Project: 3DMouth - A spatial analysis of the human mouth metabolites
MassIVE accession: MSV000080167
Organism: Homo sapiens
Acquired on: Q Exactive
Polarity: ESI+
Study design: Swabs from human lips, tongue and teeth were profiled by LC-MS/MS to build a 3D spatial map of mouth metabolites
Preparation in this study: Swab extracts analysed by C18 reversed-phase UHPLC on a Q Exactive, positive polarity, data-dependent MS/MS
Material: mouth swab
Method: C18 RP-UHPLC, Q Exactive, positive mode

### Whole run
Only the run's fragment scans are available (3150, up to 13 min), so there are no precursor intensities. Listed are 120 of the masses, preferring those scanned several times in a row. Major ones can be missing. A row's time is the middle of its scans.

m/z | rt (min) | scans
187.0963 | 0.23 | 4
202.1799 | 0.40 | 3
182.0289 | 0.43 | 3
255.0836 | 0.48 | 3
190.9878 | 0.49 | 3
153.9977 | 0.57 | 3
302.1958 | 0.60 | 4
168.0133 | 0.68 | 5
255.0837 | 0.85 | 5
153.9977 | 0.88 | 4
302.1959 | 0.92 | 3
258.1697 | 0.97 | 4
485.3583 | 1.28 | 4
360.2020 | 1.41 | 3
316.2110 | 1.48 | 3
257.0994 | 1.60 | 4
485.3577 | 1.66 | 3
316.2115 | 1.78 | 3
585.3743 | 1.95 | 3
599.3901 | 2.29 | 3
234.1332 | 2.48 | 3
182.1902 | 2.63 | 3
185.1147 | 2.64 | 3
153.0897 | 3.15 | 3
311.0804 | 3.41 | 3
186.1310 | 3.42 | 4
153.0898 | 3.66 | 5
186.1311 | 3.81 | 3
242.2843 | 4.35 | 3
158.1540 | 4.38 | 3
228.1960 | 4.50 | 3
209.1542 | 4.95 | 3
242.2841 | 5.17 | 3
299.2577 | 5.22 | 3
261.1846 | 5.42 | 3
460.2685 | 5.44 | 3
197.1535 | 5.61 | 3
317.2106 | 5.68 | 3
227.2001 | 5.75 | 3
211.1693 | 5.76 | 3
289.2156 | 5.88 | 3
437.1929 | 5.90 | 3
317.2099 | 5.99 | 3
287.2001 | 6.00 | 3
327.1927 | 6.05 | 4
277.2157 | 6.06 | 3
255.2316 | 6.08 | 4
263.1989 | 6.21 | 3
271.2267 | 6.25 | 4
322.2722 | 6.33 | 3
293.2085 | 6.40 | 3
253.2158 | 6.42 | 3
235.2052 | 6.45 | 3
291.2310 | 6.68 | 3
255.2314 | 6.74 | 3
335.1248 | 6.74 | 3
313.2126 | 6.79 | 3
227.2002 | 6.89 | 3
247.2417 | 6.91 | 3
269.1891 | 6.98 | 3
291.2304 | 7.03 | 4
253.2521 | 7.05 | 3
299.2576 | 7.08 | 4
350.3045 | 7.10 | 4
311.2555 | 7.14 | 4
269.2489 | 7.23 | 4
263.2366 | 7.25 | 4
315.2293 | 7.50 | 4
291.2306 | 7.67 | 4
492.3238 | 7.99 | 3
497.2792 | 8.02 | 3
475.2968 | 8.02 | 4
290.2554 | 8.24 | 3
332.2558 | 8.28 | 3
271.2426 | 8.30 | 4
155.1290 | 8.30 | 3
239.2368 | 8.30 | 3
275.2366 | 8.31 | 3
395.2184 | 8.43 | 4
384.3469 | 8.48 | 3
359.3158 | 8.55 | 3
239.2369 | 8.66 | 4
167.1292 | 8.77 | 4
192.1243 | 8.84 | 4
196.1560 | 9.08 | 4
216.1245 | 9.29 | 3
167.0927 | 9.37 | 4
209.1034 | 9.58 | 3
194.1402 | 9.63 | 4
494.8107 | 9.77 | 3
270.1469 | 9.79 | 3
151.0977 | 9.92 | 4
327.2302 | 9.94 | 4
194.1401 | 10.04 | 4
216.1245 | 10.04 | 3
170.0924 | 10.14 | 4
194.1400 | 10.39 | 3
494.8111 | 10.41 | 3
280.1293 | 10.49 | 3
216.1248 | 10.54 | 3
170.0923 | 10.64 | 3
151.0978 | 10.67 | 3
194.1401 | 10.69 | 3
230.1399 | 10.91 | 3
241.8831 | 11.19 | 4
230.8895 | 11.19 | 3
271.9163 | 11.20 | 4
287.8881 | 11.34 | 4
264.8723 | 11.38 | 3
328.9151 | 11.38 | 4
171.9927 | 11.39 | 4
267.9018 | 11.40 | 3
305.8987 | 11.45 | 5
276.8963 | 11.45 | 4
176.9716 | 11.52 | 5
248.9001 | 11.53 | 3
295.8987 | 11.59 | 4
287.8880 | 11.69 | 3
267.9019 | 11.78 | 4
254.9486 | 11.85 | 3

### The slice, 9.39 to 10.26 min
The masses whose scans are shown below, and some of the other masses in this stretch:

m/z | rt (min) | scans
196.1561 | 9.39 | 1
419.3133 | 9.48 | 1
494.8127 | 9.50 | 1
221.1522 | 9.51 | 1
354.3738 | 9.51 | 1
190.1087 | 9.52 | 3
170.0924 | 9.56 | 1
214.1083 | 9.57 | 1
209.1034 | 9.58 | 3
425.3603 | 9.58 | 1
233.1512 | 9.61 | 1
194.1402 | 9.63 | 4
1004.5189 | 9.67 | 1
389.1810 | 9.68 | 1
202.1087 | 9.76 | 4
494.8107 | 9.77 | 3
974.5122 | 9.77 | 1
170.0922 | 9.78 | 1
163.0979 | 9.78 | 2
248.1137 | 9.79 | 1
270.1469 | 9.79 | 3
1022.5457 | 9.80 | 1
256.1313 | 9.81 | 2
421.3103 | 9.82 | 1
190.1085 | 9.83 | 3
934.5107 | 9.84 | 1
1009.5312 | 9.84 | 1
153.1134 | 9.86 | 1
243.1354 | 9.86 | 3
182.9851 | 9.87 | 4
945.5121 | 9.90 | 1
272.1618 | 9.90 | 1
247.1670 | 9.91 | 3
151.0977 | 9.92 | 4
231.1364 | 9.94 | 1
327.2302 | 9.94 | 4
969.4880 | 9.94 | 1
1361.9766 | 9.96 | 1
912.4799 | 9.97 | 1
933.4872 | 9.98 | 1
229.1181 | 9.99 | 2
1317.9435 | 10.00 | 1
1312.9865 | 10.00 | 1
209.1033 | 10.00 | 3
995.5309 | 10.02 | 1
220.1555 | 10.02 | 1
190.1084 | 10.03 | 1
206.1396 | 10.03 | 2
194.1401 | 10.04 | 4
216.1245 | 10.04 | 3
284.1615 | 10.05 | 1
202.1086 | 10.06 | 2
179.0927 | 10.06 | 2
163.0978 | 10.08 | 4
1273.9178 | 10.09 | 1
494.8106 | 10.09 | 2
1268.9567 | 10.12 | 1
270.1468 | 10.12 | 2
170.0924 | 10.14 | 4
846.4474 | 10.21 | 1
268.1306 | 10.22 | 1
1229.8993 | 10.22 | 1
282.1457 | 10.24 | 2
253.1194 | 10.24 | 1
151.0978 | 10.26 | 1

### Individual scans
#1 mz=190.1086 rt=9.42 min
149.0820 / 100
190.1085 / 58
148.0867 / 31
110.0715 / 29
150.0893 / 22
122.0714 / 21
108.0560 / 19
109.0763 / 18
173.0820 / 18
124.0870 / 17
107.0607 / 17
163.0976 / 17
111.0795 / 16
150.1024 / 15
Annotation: Ion formula C9H12N5+; adduct and structure open.
Peaks: 107.0607 C6H7N2+ | 108.0560 C5H6N3+ | 109.0763 C6H9N2+ | 110.0715 C5H8N3+ | 122.0714 C6H8N3+ | 124.0870 C6H10N3+ | 148.0867 C8H10N3+ | 149.0820 C7H9N4+ | 150.1024 C8H12N3+ | 163.0976 C8H11N4+ | 173.0820 C9H9N4+ | 190.1085 C9H12N5+ precursor

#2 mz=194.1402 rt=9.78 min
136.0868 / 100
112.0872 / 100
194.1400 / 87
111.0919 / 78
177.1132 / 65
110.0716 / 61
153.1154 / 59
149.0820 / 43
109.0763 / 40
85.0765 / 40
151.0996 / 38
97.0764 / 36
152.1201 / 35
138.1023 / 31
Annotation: Ion formula C9H16N5+; adduct and structure open.
Peaks: 85.0765 C4H9N2+ | 97.0764 C5H9N2+ | 109.0763 C6H9N2+ | 110.0716 C5H8N3+ | 111.0919 C6H11N2+ | 112.0872 C5H10N3+ | 136.0868 C7H10N3+ | 138.1023 C7H12N3+ | 149.0820 C7H9N4+ | 194.1400 C9H16N5+ precursor

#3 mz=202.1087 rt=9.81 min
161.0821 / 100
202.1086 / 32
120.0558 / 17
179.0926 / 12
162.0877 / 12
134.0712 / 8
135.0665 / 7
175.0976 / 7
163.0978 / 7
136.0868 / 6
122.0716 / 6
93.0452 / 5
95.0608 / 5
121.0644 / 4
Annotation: Ion formula C10H12N5+; adduct and structure open.
Peaks: 93.0452 C5H5N2+ | 95.0608 C5H7N2+ | 120.0558 C6H6N3+ | 122.0716 C6H8N3+ | 134.0712 C7H8N3+ | 135.0665 C6H7N4+ | 136.0868 C7H10N3+ | 161.0821 C8H9N4+ | 163.0978 C8H11N4+ | 175.0976 C9H11N4+ | 202.1086 C10H12N5+ precursor

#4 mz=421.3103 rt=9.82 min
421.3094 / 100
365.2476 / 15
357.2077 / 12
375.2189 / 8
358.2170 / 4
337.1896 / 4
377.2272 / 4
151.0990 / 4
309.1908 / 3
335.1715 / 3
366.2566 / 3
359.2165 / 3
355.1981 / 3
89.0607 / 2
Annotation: Fragments with one fitting formula: 89.0607 C4H9O2+.

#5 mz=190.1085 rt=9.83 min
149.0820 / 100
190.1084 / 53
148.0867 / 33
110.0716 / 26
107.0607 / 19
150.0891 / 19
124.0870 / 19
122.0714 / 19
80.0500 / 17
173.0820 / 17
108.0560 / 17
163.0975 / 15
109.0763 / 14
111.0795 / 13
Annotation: Ion formula C9H12N5+; adduct and structure open.
Peaks: 80.0500 C5H6N+ | 107.0607 C6H7N2+ | 108.0560 C5H6N3+ | 109.0763 C6H9N2+ | 110.0716 C5H8N3+ | 122.0714 C6H8N3+ | 124.0870 C6H10N3+ | 148.0867 C8H10N3+ | 149.0820 C7H9N4+ | 163.0975 C8H11N4+ | 173.0820 C9H9N4+ | 190.1084 C9H12N5+ precursor

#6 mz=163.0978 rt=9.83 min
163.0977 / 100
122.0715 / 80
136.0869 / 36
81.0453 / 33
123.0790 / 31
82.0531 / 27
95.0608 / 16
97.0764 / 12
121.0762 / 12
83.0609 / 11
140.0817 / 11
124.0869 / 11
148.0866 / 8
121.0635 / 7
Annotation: Ion formula C8H11N4+; adduct and structure open.
Peaks: 81.0453 C4H5N2+ | 83.0609 C4H7N2+ | 95.0608 C5H7N2+ | 97.0764 C5H9N2+ | 121.0762 C7H9N2+ | 122.0715 C6H8N3+ | 123.0790 C6H9N3+• | 124.0869 C6H10N3+ | 136.0869 C7H10N3+ | 163.0977 C8H11N4+ precursor

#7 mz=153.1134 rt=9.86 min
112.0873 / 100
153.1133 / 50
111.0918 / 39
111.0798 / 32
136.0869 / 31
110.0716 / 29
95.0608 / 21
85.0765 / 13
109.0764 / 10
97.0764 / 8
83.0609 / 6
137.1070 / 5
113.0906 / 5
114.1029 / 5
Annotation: Ion formula C7H13N4+; adduct and structure open.
Peaks: 83.0609 C4H7N2+ | 85.0765 C4H9N2+ | 95.0608 C5H7N2+ | 97.0764 C5H9N2+ | 109.0764 C6H9N2+ | 110.0716 C5H8N3+ | 111.0918 C6H11N2+ | 112.0873 C5H10N3+ | 114.1029 C5H12N3+ | 136.0869 C7H10N3+ | 153.1133 C7H13N4+ precursor

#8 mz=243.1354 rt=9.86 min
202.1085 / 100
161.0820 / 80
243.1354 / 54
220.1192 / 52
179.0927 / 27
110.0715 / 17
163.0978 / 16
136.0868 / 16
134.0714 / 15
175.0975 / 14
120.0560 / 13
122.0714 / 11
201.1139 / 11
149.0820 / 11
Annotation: Ion formula C12H15N6+; adduct and structure open. Another ion of the same compound would help confirm this.
Peaks: 110.0715 C5H8N3+ | 120.0560 C6H6N3+ | 122.0714 C6H8N3+ | 134.0714 C7H8N3+ | 136.0868 C7H10N3+ | 149.0820 C7H9N4+ | 161.0820 C8H9N4+ | 163.0978 C8H11N4+ | 175.0975 C9H11N4+ | 201.1139 C11H13N4+ | 202.1085 C10H12N5+ | 243.1354 C12H15N6+ precursor

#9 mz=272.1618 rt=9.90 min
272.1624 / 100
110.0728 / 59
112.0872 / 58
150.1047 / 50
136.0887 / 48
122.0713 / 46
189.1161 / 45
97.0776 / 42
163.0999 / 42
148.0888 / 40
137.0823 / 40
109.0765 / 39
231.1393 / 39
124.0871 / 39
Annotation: Fragments with one fitting formula: 124.0871 C6H10N3+, 122.0713 C6H8N3+, 112.0872 C5H10N3+, 109.0765 C6H9N2+.

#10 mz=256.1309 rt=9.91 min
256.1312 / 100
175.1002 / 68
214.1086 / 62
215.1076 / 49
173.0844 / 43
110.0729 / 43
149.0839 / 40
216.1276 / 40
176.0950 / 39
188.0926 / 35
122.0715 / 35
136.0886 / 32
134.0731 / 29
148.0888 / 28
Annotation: Mass differences fit C6H10O4 to 110.0729. Fragments with one fitting formula: 122.0715 C6H8N3+.

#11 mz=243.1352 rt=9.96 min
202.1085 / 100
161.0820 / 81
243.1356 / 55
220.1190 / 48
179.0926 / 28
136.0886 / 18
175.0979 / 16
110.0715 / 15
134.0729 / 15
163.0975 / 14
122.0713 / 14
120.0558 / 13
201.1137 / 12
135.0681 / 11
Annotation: Ion formula C12H15N6+; adduct and structure open. Another ion of the same compound would help confirm this.
Peaks: 110.0715 C5H8N3+ | 120.0558 C6H6N3+ | 122.0713 C6H8N3+ | 161.0820 C8H9N4+ | 163.0975 C8H11N4+ | 175.0979 C9H11N4+ | 201.1137 C11H13N4+ | 202.1085 C10H12N5+ | 243.1356 C12H15N6+ precursor

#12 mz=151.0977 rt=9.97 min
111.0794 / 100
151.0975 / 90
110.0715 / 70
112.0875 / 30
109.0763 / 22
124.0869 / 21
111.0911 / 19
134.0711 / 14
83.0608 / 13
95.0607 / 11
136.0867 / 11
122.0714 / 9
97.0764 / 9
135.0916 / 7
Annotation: Ion formula C7H11N4+; adduct and structure open.
Peaks: 83.0608 C4H7N2+ | 95.0607 C5H7N2+ | 97.0764 C5H9N2+ | 109.0763 C6H9N2+ | 110.0715 C5H8N3+ | 111.0911 C6H11N2+ | 112.0875 C5H10N3+ | 122.0714 C6H8N3+ | 124.0869 C6H10N3+ | 134.0711 C7H8N3+ | 151.0975 C7H11N4+ precursor

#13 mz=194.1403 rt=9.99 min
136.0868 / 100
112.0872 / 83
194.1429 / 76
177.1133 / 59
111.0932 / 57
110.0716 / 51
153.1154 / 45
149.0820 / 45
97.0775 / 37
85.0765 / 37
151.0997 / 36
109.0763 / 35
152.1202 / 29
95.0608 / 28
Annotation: Mass differences fit C2H7N to 149.0820. Ranked ion formulas (unconfirmed): C9H16N5+, score 0.61. Top candidate: [M+H]+ of C9H15N5. Under C9H16N5+: peaks explained: 149.0820 C7H9N4+, 136.0868 C7H10N3+, 112.0872 C5H10N3+, 110.0716 C5H8N3+, 109.0763 C6H9N2+, 95.0608 C5H7N2+, 85.0765 C4H9N2+.

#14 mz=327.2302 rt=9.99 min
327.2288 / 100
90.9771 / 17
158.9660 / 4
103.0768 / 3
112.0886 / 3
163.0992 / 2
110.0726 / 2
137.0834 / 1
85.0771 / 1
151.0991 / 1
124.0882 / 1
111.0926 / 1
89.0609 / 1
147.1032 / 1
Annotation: Fragments with one fitting formula: 111.0926 C6H11N2+, 89.0609 C4H9O2+, 85.0771 C4H9N2+.

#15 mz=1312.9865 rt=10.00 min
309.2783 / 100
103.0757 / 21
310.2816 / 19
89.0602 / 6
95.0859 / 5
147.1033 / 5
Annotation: Fragments with one fitting formula: 95.0859 C7H11+, 89.0602 C4H9O2+.

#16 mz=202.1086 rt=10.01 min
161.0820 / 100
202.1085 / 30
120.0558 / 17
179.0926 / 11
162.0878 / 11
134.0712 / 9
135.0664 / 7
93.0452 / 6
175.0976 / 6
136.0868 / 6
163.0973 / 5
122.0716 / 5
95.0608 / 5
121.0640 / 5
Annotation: Ion formula C10H12N5+; adduct and structure open.
Peaks: 93.0452 C5H5N2+ | 95.0608 C5H7N2+ | 120.0558 C6H6N3+ | 122.0716 C6H8N3+ | 134.0712 C7H8N3+ | 135.0664 C6H7N4+ | 136.0868 C7H10N3+ | 161.0820 C8H9N4+ | 175.0976 C9H11N4+ | 202.1085 C10H12N5+ precursor

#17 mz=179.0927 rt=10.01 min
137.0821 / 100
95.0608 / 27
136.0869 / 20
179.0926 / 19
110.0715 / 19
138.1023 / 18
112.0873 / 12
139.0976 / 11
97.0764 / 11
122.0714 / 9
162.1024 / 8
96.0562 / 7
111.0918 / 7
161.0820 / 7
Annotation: Ion formula C8H11N4O+; adduct and structure open.
Peaks: 95.0608 C5H7N2+ | 96.0562 C4H6N3+ | 97.0764 C5H9N2+ | 110.0715 C5H8N3+ | 111.0918 C6H11N2+ | 112.0873 C5H10N3+ | 122.0714 C6H8N3+ | 136.0869 C7H10N3+ | 137.0821 C6H9N4+ | 161.0820 C8H9N4+ | 179.0926 C8H11N4O+ precursor

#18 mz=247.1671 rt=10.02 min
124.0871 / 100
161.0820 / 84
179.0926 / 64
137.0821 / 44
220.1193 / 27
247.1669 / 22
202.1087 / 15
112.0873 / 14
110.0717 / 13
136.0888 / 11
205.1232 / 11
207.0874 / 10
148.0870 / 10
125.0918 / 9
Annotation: Tentative composition C12H19N6+. This spectrum alone may not be enough to confirm it.
Peaks: 110.0717 C5H8N3+ | 112.0873 C5H10N3+ | 124.0871 C6H10N3+ | 137.0821 C6H9N4+ | 148.0870 C8H10N3+ | 161.0820 C8H9N4+ | 202.1087 C10H12N5+ | 247.1669 C12H19N6+ precursor

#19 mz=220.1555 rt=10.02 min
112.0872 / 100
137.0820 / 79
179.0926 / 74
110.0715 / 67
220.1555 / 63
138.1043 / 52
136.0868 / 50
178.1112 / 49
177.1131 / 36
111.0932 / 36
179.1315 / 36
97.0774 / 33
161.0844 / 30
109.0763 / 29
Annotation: Tentative composition C11H18N5+.

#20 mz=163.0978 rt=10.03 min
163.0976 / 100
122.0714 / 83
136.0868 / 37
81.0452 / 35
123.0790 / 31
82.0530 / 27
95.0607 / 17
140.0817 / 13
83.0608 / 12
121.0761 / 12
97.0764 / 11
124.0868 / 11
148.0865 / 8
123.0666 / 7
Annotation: Ion formula C8H11N4+; adduct and structure open.
Peaks: 81.0452 C4H5N2+ | 83.0608 C4H7N2+ | 95.0607 C5H7N2+ | 97.0764 C5H9N2+ | 121.0761 C7H9N2+ | 122.0714 C6H8N3+ | 123.0666 C5H7N4+ | 123.0790 C6H9N3+• | 124.0868 C6H10N3+ | 136.0868 C7H10N3+ | 163.0976 C8H11N4+ precursor

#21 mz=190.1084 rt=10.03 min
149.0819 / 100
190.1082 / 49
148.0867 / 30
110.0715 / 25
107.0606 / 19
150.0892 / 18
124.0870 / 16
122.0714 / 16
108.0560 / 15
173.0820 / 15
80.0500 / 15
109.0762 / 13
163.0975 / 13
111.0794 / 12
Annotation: Ion formula C9H12N5+; adduct and structure open.
Peaks: 80.0500 C5H6N+ | 107.0606 C6H7N2+ | 108.0560 C5H6N3+ | 109.0762 C6H9N2+ | 110.0715 C5H8N3+ | 122.0714 C6H8N3+ | 124.0870 C6H10N3+ | 148.0867 C8H10N3+ | 149.0819 C7H9N4+ | 163.0975 C8H11N4+ | 173.0820 C9H9N4+ | 190.1082 C9H12N5+ precursor

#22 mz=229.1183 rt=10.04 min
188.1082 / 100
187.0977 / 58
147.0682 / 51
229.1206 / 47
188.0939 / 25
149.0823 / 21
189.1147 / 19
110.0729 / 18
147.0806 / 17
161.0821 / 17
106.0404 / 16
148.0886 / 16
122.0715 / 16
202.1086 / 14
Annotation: Tentative composition C11H13N6+.
Peaks: 106.0404 C5H4N3+ | 122.0715 C6H8N3+ | 147.0806 C8H9N3+• | 149.0823 C7H9N4+ | 161.0821 C8H9N4+ | 187.0977 C10H11N4+ | 188.0939 C9H10N5+ | 189.1147 C10H13N4+ | 202.1086 C10H12N5+ | 229.1206 C11H13N6+ precursor

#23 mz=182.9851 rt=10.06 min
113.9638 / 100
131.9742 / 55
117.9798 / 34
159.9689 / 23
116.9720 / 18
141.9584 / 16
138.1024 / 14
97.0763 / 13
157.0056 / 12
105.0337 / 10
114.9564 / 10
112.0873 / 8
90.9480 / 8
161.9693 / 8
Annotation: Likely inorganic or metal-containing ion.

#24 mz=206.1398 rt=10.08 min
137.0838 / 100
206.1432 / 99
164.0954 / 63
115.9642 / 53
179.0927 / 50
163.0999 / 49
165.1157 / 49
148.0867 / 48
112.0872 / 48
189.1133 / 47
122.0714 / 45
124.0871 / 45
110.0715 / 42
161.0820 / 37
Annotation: Mass differences fit NH3 to 189.1133, C2H7N to 161.0820. Fragments with one fitting formula: 148.0867 C8H10N3+, 124.0871 C6H10N3+, 122.0714 C6H8N3+, 112.0872 C5H10N3+, 110.0715 C5H8N3+.

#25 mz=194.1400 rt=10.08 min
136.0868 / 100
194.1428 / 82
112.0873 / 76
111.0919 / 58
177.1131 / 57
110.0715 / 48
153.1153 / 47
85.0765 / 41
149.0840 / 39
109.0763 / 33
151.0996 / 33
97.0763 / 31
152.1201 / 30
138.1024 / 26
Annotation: Mass differences fit NH3 to 177.1131, C2H7N to 149.0840. Ranked ion formulas (unconfirmed): C9H16N5+, score 0.89. Top candidate: [M+H]+ of C9H15N5. Under C9H16N5+: fragment formulas: 138.1024 C7H12N3+, 136.0868 C7H10N3+, 112.0873 C5H10N3+, 111.0919 C6H11N2+, 110.0715 C5H8N3+, 109.0763 C6H9N2+, 97.0763 C5H9N2+, 85.0765 C4H9N2+.

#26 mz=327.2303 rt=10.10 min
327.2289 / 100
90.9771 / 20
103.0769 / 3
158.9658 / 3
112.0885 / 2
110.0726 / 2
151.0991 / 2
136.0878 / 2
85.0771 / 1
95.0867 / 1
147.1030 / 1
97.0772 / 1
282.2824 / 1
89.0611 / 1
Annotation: Tentative composition C20H32NaO2+. Another ion of the same compound would help confirm this.

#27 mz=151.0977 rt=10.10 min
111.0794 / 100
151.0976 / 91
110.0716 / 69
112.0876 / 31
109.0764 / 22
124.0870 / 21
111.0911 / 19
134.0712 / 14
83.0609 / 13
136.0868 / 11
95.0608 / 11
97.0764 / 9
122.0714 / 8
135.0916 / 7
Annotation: Ion formula C7H11N4+; adduct and structure open.
Peaks: 83.0609 C4H7N2+ | 95.0608 C5H7N2+ | 97.0764 C5H9N2+ | 109.0764 C6H9N2+ | 110.0716 C5H8N3+ | 111.0911 C6H11N2+ | 112.0876 C5H10N3+ | 122.0714 C6H8N3+ | 124.0870 C6H10N3+ | 134.0712 C7H8N3+ | 151.0976 C7H11N4+ precursor

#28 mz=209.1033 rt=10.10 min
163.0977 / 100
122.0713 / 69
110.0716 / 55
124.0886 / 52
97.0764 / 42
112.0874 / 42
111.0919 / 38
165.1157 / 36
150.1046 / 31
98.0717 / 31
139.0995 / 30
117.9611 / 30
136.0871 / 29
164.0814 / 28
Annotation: Tentative composition C9H13N4O2+.
Peaks: 97.0764 C5H9N2+ | 98.0717 C4H8N3+ | 110.0716 C5H8N3+ | 111.0919 C6H11N2+ | 112.0874 C5H10N3+ | 122.0713 C6H8N3+ | 136.0871 C7H10N3+ | 163.0977 C8H11N4+

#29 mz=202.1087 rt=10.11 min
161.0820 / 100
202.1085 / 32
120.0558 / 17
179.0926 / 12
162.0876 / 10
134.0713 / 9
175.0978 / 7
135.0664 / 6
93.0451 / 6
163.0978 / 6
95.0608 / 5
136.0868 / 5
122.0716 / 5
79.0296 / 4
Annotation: Ion formula C10H12N5+; adduct and structure open.
Peaks: 79.0296 C4H3N2+ | 93.0451 C5H5N2+ | 95.0608 C5H7N2+ | 120.0558 C6H6N3+ | 122.0716 C6H8N3+ | 134.0713 C7H8N3+ | 135.0664 C6H7N4+ | 136.0868 C7H10N3+ | 161.0820 C8H9N4+ | 163.0978 C8H11N4+ | 175.0978 C9H11N4+ | 202.1085 C10H12N5+ precursor

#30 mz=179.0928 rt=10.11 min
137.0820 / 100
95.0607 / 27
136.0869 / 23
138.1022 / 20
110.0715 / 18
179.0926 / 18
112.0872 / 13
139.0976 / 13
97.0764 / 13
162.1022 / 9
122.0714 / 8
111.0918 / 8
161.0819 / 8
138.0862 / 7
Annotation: Ion C8H11N4O+, likely [M+H]+ of C8H10N4O; structure open.
Peaks: 95.0607 C5H7N2+ | 97.0764 C5H9N2+ | 110.0715 C5H8N3+ | 111.0918 C6H11N2+ | 112.0872 C5H10N3+ | 122.0714 C6H8N3+ | 136.0869 C7H10N3+ | 137.0820 C6H9N4+ | 161.0819 C8H9N4+ | 179.0926 C8H11N4O+ precursor

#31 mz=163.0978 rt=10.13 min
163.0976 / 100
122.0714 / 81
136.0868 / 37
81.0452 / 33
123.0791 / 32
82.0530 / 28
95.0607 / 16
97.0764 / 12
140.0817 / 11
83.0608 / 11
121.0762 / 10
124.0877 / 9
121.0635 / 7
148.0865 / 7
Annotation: Ion formula C8H11N4+; adduct and structure open.
Peaks: 81.0452 C4H5N2+ | 83.0608 C4H7N2+ | 95.0607 C5H7N2+ | 97.0764 C5H9N2+ | 121.0762 C7H9N2+ | 122.0714 C6H8N3+ | 123.0791 C6H9N3+• | 124.0877 C6H10N3+ | 136.0868 C7H10N3+ | 163.0976 C8H11N4+ precursor

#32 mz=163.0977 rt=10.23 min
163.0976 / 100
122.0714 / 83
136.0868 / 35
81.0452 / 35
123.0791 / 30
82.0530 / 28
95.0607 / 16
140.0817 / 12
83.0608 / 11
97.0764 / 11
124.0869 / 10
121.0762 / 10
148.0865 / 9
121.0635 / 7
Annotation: Ion formula C8H11N4+; adduct and structure open.
Peaks: 81.0452 C4H5N2+ | 83.0608 C4H7N2+ | 95.0607 C5H7N2+ | 97.0764 C5H9N2+ | 121.0762 C7H9N2+ | 122.0714 C6H8N3+ | 123.0791 C6H9N3+• | 124.0869 C6H10N3+ | 136.0868 C7H10N3+ | 163.0976 C8H11N4+ precursor

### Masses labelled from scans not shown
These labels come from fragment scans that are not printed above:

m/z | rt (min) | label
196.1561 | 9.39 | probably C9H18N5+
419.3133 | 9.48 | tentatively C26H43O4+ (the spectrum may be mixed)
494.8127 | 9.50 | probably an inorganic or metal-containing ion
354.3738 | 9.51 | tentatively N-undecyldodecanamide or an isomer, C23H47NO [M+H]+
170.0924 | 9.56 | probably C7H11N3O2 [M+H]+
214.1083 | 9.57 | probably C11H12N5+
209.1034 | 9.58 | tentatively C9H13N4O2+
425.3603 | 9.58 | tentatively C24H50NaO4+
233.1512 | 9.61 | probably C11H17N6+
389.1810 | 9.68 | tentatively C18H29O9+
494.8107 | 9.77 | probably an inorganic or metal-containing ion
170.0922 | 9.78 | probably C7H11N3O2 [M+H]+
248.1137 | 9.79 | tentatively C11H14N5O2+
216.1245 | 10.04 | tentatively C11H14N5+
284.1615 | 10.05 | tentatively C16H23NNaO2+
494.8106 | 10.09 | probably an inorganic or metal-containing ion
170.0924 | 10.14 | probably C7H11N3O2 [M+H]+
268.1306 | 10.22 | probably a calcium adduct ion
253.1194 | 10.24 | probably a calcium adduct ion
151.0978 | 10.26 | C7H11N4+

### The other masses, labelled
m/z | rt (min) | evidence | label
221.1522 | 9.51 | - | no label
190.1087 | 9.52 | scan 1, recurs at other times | C9H12N5+ (perhaps background, or a peak's tail)
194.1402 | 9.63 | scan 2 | C9H16N5+
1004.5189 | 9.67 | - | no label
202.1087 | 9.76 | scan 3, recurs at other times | C10H12N5+ (perhaps background, or a peak's tail)
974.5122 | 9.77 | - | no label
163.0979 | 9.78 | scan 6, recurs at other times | C8H11N4+ (perhaps background, or a peak's tail)
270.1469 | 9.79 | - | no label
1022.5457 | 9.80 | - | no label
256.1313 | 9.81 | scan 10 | no label
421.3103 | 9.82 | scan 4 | no label
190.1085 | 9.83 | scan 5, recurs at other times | C9H12N5+ (perhaps background, or a peak's tail)
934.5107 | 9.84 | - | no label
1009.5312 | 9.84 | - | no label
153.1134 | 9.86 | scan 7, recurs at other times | C7H13N4+ (perhaps background, or a peak's tail)
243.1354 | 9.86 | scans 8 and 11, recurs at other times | probably C12H15N6+ (perhaps background, or a peak's tail)
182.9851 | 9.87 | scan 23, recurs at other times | probably an inorganic or metal-containing ion (perhaps background, or a peak's tail)
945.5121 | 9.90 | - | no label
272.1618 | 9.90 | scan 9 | no label
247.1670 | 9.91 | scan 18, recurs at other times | tentatively C12H19N6+ (perhaps background, or a peak's tail)
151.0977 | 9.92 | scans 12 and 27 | C7H11N4+
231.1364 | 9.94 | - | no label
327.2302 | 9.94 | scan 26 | tentatively C20H32NaO2+
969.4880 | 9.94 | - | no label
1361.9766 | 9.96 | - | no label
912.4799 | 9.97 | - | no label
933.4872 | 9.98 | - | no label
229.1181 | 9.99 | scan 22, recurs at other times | tentatively C11H13N6+ (perhaps background, or a peak's tail)
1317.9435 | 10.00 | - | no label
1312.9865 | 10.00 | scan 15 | no label
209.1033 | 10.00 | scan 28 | tentatively C9H13N4O2+
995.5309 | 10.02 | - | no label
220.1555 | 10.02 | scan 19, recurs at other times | tentatively C11H18N5+ (perhaps background, or a peak's tail)
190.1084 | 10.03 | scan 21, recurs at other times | C9H12N5+ (perhaps background, or a peak's tail)
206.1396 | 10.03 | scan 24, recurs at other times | no label (perhaps background, or a peak's tail)
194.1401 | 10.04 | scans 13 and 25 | no label
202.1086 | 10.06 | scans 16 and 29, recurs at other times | C10H12N5+ (perhaps background, or a peak's tail)
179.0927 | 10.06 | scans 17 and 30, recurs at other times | probably C8H10N4O [M+H]+ (perhaps background, or a peak's tail)
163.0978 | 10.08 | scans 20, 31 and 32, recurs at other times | C8H11N4+ (perhaps background, or a peak's tail)
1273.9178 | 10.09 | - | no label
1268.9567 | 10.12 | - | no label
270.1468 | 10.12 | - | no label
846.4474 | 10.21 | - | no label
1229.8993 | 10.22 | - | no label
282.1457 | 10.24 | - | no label